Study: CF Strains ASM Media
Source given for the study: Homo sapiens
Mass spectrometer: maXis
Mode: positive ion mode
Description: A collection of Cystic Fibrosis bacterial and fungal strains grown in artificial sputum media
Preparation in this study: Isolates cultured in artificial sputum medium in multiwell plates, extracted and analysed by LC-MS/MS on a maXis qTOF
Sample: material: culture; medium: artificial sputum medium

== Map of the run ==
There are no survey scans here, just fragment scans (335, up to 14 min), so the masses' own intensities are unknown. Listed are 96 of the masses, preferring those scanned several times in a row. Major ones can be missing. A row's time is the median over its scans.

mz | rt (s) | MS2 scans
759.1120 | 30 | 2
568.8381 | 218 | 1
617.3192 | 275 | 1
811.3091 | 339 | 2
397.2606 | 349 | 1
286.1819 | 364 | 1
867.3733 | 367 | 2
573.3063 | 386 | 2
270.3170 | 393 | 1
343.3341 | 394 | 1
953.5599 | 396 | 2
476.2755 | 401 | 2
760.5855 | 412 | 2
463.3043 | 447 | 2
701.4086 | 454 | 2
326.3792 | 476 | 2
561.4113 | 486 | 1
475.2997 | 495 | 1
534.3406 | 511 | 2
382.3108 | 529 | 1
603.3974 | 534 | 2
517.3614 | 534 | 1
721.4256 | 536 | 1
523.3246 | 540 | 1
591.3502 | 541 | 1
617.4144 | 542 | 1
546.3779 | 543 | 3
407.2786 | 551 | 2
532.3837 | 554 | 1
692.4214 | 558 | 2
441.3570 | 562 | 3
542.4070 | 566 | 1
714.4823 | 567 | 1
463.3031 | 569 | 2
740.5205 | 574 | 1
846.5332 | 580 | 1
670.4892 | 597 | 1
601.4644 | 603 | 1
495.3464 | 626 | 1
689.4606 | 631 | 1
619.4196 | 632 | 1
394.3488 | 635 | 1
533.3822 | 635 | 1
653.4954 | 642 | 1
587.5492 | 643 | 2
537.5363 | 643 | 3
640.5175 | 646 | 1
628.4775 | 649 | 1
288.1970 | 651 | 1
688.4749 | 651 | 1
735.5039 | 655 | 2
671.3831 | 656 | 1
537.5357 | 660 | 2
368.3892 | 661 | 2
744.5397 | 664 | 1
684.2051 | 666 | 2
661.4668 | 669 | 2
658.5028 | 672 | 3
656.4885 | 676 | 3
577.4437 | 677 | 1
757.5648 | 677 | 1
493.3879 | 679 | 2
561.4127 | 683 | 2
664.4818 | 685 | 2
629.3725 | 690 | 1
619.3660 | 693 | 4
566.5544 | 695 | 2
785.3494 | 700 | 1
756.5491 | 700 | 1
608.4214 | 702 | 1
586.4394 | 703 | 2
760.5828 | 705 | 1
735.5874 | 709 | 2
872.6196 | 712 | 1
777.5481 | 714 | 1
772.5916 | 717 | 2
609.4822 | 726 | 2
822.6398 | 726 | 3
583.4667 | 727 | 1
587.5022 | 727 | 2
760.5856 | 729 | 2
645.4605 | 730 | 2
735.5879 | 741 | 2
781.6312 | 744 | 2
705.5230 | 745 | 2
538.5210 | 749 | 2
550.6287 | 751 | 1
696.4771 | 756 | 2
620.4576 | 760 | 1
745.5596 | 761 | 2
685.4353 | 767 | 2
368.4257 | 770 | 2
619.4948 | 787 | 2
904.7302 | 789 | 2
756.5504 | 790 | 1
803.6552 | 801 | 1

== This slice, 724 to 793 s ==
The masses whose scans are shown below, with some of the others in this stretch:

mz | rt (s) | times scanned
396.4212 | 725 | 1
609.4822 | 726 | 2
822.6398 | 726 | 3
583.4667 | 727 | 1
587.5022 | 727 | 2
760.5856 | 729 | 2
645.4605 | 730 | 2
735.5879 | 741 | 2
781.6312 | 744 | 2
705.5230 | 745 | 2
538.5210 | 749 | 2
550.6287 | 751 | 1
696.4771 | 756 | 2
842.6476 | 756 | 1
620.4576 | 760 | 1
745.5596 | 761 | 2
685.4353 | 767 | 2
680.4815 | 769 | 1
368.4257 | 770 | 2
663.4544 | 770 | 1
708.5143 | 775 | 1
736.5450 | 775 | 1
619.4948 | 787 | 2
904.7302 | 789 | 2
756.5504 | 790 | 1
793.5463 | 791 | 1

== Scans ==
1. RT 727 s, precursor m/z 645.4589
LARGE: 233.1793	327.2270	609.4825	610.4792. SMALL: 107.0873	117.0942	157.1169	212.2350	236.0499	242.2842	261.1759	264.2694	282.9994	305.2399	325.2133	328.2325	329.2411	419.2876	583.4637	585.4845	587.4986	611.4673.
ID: Neutral losses: H2S to 611.4673, HCl to 609.4825.

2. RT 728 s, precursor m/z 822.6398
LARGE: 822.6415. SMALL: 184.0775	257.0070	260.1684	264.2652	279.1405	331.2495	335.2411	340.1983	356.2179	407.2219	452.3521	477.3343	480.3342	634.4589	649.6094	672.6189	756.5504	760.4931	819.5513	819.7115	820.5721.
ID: Tentative composition C46H89NNaO9+. This ion alone may not settle the call.

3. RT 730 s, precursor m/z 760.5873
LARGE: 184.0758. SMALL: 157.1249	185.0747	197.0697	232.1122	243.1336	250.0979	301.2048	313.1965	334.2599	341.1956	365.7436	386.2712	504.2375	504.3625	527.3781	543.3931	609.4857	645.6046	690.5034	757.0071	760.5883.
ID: Ion C42H83NO8P+, likely [M+H]+ of C42H82NO8P; structure open. Confidence 0.75. Likely class: Glycerophospholipids.
Fragment ions:
- 760.5883: C42H83NO8P+ (precursor)
- 690.5034: C37H73NO8P+ (loss of C5H10)
- 386.2712: C24H36NO3+
- 334.2599: C17H36NO5+
- 313.1965: C24H25+
- 243.1336: C9H24O5P+
- 232.1122: C17H14N+
- 184.0758: C12H10NO+

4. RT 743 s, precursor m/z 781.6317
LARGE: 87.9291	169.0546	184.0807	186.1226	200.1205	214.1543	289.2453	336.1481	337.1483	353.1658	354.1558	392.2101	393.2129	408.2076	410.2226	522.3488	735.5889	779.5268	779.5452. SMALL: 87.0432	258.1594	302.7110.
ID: Neutral losses: C2H6O to 735.5889. By mass alone: 87.0432 C4H7O2+.

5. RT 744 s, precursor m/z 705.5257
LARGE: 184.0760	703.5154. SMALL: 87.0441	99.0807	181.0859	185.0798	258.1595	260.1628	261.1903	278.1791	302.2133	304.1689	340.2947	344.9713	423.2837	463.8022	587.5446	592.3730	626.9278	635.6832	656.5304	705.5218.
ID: By mass alone: 87.0441 C4H7O2+.

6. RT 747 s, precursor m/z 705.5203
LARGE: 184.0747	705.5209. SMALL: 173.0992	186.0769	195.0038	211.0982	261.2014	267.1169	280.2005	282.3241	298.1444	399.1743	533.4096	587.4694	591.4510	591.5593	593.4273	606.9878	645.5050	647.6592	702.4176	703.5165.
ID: Tentative composition C37H74N2O8P+. Confidence 0.58.
Fragment ions:
- 705.5209: C37H74N2O8P+ (precursor)
- 593.4273: C30H62N2O7P+ (loss of C7H12O)
- 533.4096: C28H58N2O5P+ (loss of C9H16O3)
- 298.1444: C18H20NO3+

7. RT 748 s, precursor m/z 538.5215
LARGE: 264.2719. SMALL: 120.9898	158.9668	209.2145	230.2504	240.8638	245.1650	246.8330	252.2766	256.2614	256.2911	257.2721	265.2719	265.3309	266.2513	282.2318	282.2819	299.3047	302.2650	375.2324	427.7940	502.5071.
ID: The ion is C34H68NO3+. Some main peaks are unassigned, so the spectrum may be mixed.

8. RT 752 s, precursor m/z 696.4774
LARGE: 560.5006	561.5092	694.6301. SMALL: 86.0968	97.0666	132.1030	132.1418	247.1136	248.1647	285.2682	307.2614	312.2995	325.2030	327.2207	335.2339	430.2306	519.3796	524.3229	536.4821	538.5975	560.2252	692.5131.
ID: By mass alone: 132.1030 C6H14NO2+, 86.0968 C5H12N+.

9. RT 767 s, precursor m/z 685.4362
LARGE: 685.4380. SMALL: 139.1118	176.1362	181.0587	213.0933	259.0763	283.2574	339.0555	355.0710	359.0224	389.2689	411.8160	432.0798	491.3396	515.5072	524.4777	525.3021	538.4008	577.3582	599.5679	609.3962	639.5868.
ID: The ion is C42H63NaO4P+. This ion alone may not settle the call.

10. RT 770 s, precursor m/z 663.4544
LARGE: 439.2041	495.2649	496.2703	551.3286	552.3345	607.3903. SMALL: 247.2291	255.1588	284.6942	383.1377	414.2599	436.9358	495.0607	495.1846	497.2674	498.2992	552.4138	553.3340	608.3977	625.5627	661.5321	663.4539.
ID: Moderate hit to Tris(2,4-di-tert-butylphenyl)phosphate, CC(C)(C)c1ccc(OP(=O)(Oc2ccc(C(C)(C)C)cc2C(C)(C)C)Oc2ccc(C(C)(C)C)cc2C(C)(C)C)c(C(C)(C)C)c1; C42H63O4P as [M+H]+. The formula is firmer than the structure. Class: Organic phosphoric acids and derivatives.
Fragment ions:
- 663.4539: C42H64O4P+ (precursor)
- 607.3903: C38H56O4P+ (loss of C4H8)
- 551.3286: C34H48O4P+ (loss of C8H16)
- 495.2649: C30H40O4P+ (loss of C12H24)
- 439.2041: C26H32O4P+
- 383.1377: C22H24O4P+

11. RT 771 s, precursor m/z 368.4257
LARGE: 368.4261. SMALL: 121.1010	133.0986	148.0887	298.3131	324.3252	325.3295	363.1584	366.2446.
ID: Tentative composition C25H54N+.

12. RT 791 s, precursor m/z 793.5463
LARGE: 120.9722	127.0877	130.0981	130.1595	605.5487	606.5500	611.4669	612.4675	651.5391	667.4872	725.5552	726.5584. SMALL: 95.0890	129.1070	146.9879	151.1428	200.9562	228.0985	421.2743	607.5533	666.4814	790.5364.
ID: By mass alone: 130.1595 C8H20N+, 127.0877 C6H11N2O+.

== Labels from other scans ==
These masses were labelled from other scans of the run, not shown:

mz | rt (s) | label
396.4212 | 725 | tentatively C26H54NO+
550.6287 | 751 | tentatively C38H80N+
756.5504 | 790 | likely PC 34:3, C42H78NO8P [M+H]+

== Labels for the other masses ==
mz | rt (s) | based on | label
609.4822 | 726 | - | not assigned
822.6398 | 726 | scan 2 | tentatively C46H89NNaO9+
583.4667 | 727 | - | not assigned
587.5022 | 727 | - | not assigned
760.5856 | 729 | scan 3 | probably C42H82NO8P [M+H]+
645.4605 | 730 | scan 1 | not assigned
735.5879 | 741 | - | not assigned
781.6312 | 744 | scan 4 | not assigned
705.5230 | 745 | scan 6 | tentatively C37H74N2O8P+
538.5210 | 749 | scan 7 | probably C34H68NO3+ (the spectrum may be mixed)
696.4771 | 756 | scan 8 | not assigned
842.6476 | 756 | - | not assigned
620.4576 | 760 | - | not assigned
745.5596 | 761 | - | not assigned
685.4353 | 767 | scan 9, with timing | probably [M+Na]+ of the molecule that gives 663.4544 (tentatively Tris(2,4-di-tert-butylphenyl)phosphate or an isomer), usually a lab contaminant
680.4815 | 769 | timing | probably [M+NH4]+ of the molecule that gives 663.4544 (tentatively Tris(2,4-di-tert-butylphenyl)phosphate or an isomer), usually a lab contaminant
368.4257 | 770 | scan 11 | tentatively C25H54N+
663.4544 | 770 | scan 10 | tentatively Tris(2,4-di-tert-butylphenyl)phosphate or an isomer, C42H63O4P [M+H]+, usually a lab contaminant
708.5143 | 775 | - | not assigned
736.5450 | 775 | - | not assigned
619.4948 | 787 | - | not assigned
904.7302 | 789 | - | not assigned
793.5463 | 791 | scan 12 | not assigned

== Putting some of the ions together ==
- At 770 s, 3 masses probably come from one molecule, tentatively Tris(2,4-di-tert-butylphenyl)phosphate or an isomer (C42H63O4P), usually a lab contaminant: 663.4544 [M+H]+, 685.4353 [M+Na]+ and 680.4815 [M+NH4]+.